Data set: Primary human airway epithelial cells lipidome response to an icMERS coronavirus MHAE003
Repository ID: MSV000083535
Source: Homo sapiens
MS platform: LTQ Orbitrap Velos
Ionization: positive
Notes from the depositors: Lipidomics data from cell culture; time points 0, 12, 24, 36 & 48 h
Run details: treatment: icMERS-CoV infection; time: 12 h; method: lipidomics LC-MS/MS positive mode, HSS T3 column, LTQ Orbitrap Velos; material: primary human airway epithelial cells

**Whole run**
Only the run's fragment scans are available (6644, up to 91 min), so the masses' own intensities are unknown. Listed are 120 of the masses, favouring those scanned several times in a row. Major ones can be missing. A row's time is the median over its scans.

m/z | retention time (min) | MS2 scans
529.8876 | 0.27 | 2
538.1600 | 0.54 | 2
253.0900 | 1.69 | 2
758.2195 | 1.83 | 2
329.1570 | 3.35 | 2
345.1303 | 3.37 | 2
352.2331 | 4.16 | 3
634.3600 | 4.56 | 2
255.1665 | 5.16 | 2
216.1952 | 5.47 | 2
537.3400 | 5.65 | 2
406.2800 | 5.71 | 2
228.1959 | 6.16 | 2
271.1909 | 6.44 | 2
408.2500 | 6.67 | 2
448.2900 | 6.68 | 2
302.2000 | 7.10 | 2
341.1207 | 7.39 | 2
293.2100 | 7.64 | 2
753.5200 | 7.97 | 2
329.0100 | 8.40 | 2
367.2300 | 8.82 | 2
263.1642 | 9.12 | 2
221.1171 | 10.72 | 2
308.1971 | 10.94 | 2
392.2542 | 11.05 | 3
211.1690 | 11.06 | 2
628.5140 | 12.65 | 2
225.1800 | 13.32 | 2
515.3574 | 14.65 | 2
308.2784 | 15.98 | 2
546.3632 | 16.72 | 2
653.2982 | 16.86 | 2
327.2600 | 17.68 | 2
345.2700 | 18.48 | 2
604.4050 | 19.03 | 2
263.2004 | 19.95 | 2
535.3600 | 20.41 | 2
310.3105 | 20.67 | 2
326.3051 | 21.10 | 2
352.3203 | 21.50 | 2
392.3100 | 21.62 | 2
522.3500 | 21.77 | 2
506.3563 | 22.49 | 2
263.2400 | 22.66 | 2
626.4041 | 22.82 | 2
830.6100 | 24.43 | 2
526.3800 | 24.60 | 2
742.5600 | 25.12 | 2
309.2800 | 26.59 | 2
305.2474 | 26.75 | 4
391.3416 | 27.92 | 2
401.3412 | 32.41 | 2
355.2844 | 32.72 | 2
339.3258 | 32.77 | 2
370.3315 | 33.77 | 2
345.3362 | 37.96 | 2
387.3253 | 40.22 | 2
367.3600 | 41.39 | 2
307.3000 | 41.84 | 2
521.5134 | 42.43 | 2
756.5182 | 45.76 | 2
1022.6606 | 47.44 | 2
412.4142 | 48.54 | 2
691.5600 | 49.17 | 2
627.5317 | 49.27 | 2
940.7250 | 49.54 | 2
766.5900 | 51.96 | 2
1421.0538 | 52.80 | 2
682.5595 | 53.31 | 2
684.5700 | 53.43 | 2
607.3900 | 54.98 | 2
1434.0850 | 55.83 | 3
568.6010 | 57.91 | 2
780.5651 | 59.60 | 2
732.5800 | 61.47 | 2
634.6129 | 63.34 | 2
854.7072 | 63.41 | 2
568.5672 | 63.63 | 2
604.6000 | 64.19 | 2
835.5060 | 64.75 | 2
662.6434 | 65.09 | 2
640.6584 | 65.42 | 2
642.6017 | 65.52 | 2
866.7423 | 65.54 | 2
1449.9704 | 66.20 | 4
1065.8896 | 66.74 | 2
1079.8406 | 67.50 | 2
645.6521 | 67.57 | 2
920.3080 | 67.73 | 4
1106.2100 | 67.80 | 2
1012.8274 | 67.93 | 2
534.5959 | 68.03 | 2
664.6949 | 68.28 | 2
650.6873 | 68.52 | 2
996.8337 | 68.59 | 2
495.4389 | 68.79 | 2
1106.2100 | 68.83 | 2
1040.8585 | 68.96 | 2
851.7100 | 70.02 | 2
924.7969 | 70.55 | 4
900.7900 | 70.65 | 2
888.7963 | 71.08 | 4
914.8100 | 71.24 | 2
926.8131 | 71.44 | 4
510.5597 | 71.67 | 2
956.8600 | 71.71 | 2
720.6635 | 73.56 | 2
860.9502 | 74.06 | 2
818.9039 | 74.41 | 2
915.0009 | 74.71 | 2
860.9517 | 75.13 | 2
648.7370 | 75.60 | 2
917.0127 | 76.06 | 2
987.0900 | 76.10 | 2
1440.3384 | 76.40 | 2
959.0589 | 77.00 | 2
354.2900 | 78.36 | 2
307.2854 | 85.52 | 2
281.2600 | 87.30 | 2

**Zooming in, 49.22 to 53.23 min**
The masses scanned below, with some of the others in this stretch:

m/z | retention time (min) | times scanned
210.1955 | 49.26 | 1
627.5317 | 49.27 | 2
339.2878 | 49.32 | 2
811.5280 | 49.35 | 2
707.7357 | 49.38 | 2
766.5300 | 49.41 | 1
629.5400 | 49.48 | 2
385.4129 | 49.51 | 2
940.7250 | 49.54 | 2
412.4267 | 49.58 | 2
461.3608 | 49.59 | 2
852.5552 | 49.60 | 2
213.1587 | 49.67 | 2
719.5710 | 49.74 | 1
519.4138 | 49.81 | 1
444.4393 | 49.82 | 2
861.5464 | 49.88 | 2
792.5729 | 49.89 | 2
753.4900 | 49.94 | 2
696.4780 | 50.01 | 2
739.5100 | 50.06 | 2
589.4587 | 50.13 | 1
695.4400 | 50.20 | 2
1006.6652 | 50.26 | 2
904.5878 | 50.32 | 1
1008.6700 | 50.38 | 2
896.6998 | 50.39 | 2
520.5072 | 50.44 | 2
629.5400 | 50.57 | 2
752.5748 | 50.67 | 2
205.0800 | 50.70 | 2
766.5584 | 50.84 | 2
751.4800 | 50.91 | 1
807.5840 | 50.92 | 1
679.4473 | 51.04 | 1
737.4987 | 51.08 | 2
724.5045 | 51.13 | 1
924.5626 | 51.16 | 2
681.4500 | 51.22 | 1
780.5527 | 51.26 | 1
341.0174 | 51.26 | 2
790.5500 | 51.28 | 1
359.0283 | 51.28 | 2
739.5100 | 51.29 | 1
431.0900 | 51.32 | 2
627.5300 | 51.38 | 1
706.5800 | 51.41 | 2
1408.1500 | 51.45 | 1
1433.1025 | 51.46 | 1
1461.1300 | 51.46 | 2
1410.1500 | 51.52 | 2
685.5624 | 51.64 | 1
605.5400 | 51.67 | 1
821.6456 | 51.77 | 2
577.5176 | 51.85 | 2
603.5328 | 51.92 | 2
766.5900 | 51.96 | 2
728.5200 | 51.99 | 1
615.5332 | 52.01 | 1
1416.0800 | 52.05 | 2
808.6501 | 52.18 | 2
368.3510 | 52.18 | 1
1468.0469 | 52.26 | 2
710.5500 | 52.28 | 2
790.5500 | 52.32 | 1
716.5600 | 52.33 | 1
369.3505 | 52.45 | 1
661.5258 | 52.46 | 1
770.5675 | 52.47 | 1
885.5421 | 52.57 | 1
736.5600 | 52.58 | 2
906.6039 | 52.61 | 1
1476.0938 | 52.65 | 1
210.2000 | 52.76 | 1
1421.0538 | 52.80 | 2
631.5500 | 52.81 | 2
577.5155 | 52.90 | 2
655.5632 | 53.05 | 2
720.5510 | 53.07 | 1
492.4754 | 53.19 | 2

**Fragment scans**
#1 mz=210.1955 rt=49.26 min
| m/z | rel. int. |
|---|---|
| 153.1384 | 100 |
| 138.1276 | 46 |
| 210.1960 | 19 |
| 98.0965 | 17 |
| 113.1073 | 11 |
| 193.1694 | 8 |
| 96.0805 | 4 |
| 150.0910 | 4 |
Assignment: Ion C12H24N3+, likely [M+H]+ of C12H23N3; structure open.
Fragment ions: 210.1960 precursor; 193.1694 C12H21N2+ loss of NH3; 153.1384 C9H17N2+ loss of C3H7N; 138.1276 C9H16N+ loss of C3H8N2; 113.1073 C6H13N2+ loss of C6H11N; 98.0965 C6H12N+; 96.0805 C6H10N+

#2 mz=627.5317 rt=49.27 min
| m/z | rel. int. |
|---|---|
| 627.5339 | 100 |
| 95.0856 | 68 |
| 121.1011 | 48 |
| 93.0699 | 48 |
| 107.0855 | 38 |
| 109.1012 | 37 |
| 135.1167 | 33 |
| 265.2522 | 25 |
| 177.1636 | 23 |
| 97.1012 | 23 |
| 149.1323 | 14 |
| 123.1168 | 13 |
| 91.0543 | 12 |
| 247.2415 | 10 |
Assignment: Ion C41H71O4+, likely [M+H-H2O]+ of C41H72O5; structure open. Class: Glycerolipids.
Fragment ions: 627.5339 precursor; 265.2522 C18H33O+; 247.2415 C18H31+; 177.1636 C13H21+; 149.1323 C11H17+; 135.1167 C10H15+; 123.1168 C9H15+; 121.1011 C9H13+; 109.1012 C8H13+; 107.0855 C8H11+; 97.1012 C7H13+; 95.0856 C7H11+; 93.0699 C7H9+; 91.0543 C7H7+

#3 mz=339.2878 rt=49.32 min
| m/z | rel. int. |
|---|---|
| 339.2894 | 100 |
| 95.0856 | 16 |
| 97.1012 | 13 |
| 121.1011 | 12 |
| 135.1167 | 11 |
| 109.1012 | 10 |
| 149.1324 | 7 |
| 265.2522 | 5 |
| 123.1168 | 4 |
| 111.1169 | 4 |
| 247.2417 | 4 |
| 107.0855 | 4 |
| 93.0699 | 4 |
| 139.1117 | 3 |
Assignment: Ion formula C21H39O3+; adduct and structure open. Possibly formed in the source.
Fragment ions: 339.2894 precursor; 265.2522 C18H33O+ loss of C3H6O2; 247.2417 C18H31+ loss of C3H8O3; 149.1324 C11H17+; 139.1117 C9H15O+; 135.1167 C10H15+; 123.1168 C9H15+; 121.1011 C9H13+; 111.1169 C8H15+; 109.1012 C8H13+; 107.0855 C8H11+; 97.1012 C7H13+; 95.0856 C7H11+; 93.0699 C7H9+

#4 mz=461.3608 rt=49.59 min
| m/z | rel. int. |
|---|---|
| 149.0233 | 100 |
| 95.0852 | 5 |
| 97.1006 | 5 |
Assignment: Ion formula C29H49O4+; adduct and structure open. Class: Benzene and substituted derivatives.
Fragment ions: 149.0233 C8H5O3+; 97.1006 C7H13+; 95.0852 C7H11+

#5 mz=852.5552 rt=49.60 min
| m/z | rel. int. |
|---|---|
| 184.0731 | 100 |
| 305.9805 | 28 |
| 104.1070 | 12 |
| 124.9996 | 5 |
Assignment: PC 42:11, C50H78NO8P, [M+H]+; phosphatidylcholine by its class-specific fragments.
Fragment ions: 184.0731 C5H15NO4P+; 124.9996 C2H6O4P+; 104.1070 C5H14NO+

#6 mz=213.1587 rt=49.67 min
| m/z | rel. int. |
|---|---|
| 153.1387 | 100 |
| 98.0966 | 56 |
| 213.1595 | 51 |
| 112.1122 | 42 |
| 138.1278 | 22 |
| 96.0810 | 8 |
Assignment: Ion C11H21N2O2+, likely [M+H]+ of C11H20N2O2; structure open.
Fragment ions: 213.1595 precursor; 153.1387 C9H17N2+ loss of C2H4O2; 138.1278 C9H16N+ loss of C2H5NO2; 112.1122 C7H14N+; 98.0966 C6H12N+; 96.0810 C6H10N+

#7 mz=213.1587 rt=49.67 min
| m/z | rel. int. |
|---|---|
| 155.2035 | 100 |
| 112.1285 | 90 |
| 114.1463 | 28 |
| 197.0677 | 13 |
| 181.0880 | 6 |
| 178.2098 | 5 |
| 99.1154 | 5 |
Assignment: Ion formula probably C11H21N2O2+. Much of the strong signal is not assigned to this ion.

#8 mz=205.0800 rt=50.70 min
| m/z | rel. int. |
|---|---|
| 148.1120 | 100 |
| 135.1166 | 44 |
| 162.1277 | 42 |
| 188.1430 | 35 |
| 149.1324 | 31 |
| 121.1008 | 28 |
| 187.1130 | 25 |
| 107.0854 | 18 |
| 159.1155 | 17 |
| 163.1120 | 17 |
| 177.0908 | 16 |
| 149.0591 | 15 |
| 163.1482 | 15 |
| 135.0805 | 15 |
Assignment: No formula scored well. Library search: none.

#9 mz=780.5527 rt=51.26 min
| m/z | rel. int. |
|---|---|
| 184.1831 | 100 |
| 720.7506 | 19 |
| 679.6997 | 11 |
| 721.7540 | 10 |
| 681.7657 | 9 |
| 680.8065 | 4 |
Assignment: Ion formula probably C44H79NO8P+. Class: Glycerophospholipids.

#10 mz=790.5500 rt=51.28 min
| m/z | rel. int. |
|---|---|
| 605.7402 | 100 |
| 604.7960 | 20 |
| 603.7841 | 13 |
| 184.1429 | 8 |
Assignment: Ion formula probably C42H79NO10P+. The selected precursor is its M+2 isotope peak.

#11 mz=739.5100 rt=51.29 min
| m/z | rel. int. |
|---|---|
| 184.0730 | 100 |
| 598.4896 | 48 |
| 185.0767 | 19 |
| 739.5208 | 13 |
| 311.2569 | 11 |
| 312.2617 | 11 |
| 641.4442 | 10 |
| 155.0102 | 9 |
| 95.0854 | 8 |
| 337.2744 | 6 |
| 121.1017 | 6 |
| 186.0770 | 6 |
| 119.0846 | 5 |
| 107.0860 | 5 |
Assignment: Losses from the precursor: C2H8NO4P to 598.4896. Low-mass fragments fit 121.1017 C9H13+, 119.0846 C9H11+, 107.0860 C8H11+, 95.0854 C7H11+. No formula scored well. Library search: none.

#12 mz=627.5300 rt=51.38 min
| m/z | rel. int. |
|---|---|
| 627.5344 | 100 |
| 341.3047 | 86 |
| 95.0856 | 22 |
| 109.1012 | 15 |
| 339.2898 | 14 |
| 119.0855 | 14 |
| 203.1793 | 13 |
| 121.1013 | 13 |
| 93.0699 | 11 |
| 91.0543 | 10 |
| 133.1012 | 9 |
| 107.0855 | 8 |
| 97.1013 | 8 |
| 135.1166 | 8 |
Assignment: Ion formula probably C41H71O4+.
Fragment ions: 627.5344 precursor; 341.3047 C21H41O3+; 339.2898 C21H39O3+; 203.1793 C15H23+; 135.1166 C10H15+; 133.1012 C10H13+; 121.1013 C9H13+; 119.0855 C9H11+; 109.1012 C8H13+; 107.0855 C8H11+; 97.1013 C7H13+; 95.0856 C7H11+; 93.0699 C7H9+; 91.0543 C7H7+

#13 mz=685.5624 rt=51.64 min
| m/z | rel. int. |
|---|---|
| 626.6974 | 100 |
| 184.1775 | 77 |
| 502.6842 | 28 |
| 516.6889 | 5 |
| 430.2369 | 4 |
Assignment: Likely inorganic or metal-containing ion. This scan alone may not settle the call.

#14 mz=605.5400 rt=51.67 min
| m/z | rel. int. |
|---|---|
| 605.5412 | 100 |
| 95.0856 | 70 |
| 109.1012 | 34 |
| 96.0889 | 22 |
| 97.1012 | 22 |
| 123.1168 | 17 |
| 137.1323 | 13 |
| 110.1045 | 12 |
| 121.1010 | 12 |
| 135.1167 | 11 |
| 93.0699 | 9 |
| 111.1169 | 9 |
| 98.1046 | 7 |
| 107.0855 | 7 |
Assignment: Ion formula probably C39H71O4+.

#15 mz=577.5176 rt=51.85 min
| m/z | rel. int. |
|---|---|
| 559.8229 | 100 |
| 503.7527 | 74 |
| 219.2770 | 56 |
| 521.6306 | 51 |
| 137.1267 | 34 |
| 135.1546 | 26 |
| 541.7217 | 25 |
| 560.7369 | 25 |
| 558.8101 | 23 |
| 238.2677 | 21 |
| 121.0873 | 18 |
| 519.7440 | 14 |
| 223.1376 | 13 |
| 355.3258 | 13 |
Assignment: Ion formula C37H69O4+; adduct and structure open. This scan alone may not settle the call.

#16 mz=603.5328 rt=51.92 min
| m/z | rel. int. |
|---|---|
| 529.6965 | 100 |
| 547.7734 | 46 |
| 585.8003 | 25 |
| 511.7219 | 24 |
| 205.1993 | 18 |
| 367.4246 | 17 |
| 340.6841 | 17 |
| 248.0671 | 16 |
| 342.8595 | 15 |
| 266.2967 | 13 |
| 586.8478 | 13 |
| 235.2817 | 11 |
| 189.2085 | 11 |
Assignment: Ion formula probably C39H71O4+.

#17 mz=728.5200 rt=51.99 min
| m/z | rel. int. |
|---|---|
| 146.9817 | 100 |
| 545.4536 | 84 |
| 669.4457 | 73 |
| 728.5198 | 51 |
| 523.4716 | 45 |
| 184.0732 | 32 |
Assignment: Ion C38H76NNaO8P+, likely [M+Na]+ of C38H76NO8P; structure open. Class: Glycerophospholipids.
Fragment ions: 728.5198 precursor; 669.4457 C35H67NaO8P+ loss of C3H9N; 146.9817 C2H5NaO4P+

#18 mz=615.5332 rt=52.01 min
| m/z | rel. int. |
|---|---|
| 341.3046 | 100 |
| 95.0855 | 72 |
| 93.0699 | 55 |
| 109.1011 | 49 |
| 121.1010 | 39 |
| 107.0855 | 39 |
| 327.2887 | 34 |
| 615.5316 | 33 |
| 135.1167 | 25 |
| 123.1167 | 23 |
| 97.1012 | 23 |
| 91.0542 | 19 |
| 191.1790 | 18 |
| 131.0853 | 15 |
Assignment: Ion formula probably C40H71O4+. Class: Glycerolipids.
Fragment ions: 615.5316 precursor; 341.3046 C21H41O3+; 327.2887 C20H39O3+; 191.1790 C14H23+; 135.1167 C10H15+; 131.0853 C10H11+; 123.1167 C9H15+; 121.1010 C9H13+; 109.1011 C8H13+; 107.0855 C8H11+; 97.1012 C7H13+; 95.0855 C7H11+; 93.0699 C7H9+; 91.0542 C7H7+

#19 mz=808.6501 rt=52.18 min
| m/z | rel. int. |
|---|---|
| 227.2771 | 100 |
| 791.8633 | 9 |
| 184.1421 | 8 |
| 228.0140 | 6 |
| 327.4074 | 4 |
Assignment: Ion formula C44H90NO11+; adduct and structure open. This scan alone may not settle the call. Much of the strong signal is not assigned to this ion.

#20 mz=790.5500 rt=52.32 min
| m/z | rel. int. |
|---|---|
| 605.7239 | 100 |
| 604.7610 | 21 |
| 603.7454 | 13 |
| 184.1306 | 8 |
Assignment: Ion formula probably C42H79NO10P+. The selected precursor is its M+2 isotope peak.

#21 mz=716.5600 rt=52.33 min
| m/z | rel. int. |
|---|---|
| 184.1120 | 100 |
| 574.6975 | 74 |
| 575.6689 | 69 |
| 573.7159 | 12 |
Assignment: Ion formula probably C40H79NO7P+. This scan alone may not settle the call. Much of the strong signal is not assigned to this ion.

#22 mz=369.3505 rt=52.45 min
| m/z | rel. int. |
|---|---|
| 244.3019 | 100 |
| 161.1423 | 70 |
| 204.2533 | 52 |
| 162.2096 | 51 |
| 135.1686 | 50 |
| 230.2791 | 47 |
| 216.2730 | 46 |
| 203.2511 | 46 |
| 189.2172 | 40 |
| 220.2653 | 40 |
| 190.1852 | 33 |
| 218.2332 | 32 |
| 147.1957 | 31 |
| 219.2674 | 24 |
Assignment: Ion formula probably C27H45+. This scan alone may not settle the call. Much of the strong signal is not assigned to this ion.

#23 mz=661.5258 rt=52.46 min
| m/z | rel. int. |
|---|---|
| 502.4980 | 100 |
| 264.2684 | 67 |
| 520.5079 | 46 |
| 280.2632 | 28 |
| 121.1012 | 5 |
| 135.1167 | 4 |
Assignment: Likely the lipid PE-Cer 34:1;O2 (C36H73N2O6P, [M+H]+).
Fragment ions: 520.5079 C34H66NO2+; 502.4980 C34H64NO+; 280.2632 C18H34NO+; 264.2684 C18H34N+; 135.1167 C10H15+; 121.1012 C9H13+

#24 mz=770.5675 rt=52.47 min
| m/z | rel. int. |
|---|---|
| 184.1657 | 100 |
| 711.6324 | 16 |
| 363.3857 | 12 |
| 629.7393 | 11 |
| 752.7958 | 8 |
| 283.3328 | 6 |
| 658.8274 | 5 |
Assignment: Ion formula probably C43H81NO8P+. Much of the strong signal is not assigned to this ion.

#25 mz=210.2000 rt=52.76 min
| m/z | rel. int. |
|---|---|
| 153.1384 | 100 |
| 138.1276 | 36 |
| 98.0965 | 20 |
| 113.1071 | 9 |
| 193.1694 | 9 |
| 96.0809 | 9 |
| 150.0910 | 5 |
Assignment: No formula scored well. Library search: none.

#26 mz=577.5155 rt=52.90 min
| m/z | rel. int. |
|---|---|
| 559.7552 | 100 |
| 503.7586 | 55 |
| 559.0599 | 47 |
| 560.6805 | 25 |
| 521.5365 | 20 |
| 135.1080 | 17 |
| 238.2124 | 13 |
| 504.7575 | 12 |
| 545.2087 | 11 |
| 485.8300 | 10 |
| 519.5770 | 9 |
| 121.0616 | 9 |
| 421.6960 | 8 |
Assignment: Likely inorganic or metal-containing ion.

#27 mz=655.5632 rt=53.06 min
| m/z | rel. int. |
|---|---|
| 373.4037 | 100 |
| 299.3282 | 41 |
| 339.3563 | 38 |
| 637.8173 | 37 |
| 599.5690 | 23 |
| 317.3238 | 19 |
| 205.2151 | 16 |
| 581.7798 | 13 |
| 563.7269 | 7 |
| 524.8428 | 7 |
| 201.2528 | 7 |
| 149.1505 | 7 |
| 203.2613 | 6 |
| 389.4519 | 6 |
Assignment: Ion formula probably C43H75O4+. This scan alone may not settle the call.

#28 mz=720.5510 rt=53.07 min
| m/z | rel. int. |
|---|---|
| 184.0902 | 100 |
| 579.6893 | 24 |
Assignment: Ion formula probably C39H79NO8P+. This scan alone may not settle the call.

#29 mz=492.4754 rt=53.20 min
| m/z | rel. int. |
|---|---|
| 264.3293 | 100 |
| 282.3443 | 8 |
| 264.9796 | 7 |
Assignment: Ion formula C32H62NO2+; adduct and structure open. This scan alone may not settle the call. Much of the strong signal is not assigned to this ion.

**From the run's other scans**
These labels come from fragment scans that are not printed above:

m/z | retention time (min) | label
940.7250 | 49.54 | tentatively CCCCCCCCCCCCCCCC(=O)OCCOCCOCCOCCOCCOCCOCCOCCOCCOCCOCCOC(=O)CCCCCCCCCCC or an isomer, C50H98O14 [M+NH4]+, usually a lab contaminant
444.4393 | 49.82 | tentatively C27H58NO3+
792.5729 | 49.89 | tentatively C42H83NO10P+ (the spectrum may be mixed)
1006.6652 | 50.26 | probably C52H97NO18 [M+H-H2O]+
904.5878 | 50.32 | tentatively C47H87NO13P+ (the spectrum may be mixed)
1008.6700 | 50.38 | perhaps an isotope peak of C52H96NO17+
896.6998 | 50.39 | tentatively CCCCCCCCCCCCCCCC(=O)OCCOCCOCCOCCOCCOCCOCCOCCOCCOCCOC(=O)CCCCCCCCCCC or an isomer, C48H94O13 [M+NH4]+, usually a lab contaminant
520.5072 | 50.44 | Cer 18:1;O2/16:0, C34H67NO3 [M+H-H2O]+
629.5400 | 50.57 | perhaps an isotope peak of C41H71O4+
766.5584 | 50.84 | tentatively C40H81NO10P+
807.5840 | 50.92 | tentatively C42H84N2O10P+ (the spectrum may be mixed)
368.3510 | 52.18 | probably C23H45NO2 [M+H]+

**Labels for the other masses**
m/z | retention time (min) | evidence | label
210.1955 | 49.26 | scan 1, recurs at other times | probably C12H23N3 [M+H]+ (perhaps background, or a peak's tail)
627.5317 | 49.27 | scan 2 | probably C41H72O5 [M+H-H2O]+
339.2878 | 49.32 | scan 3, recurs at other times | C21H39O3+ (perhaps background, or a peak's tail)
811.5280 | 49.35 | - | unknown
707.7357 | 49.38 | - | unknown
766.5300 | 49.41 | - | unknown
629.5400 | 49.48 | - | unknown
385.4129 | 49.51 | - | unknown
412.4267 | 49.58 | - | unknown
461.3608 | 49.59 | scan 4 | C29H49O4+
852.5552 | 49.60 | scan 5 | PC 42:11, C50H78NO8P [M+H]+
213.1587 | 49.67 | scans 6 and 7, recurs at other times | probably C11H20N2O2 [M+H]+ (perhaps background, or a peak's tail)
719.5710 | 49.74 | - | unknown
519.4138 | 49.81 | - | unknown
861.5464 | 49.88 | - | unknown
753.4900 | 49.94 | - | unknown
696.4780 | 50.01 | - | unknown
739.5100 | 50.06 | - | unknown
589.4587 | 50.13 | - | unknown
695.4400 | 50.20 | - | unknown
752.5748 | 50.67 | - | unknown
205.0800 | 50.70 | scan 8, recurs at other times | unknown (perhaps background, or a peak's tail)
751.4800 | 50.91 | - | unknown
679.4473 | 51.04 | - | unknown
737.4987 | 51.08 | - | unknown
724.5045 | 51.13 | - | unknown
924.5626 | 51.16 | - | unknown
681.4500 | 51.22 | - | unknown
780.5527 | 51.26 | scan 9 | tentatively C44H79NO8P+
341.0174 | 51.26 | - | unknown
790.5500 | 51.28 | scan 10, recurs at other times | perhaps an isotope peak of C42H79NO10P+ (perhaps background, or a peak's tail)
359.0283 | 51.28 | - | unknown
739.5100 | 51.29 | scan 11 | unknown
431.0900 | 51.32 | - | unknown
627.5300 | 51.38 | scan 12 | tentatively C41H71O4+
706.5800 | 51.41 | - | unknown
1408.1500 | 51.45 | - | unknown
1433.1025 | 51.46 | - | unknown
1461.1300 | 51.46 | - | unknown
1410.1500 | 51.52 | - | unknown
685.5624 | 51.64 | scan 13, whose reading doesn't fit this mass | unknown
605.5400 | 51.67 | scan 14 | perhaps an isotope peak of C39H71O4+
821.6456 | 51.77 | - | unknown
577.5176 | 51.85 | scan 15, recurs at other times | probably C37H69O4+ (perhaps background, or a peak's tail)
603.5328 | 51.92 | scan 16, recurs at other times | tentatively C39H71O4+ (perhaps background, or a peak's tail)
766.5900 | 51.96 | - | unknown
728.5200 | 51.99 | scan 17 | probably C38H76NO8P [M+Na]+
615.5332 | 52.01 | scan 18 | tentatively C40H71O4+
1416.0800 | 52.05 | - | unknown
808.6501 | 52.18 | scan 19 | probably C44H90NO11+ (the spectrum may be mixed)
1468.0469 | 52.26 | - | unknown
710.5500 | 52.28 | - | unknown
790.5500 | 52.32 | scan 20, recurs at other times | perhaps an isotope peak of C42H79NO10P+ (perhaps background, or a peak's tail)
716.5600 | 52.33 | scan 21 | tentatively C40H79NO7P+ (the spectrum may be mixed)
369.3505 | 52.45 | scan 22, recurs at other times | tentatively C27H45+ (the spectrum may be mixed) (perhaps background, or a peak's tail)
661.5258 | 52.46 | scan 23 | likely PE-Cer 34:1;O2, C36H73N2O6P [M+H]+
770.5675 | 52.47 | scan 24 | tentatively C43H81NO8P+ (the spectrum may be mixed)
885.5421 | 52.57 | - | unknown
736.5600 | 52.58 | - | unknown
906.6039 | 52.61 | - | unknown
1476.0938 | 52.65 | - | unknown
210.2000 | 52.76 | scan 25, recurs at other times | unknown (perhaps background, or a peak's tail)
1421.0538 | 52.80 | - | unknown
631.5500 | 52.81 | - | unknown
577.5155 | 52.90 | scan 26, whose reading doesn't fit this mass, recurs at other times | unknown (perhaps background, or a peak's tail)
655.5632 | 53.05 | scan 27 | tentatively C43H75O4+
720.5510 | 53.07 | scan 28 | tentatively C39H79NO8P+
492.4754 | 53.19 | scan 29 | probably C32H62NO2+ (the spectrum may be mixed)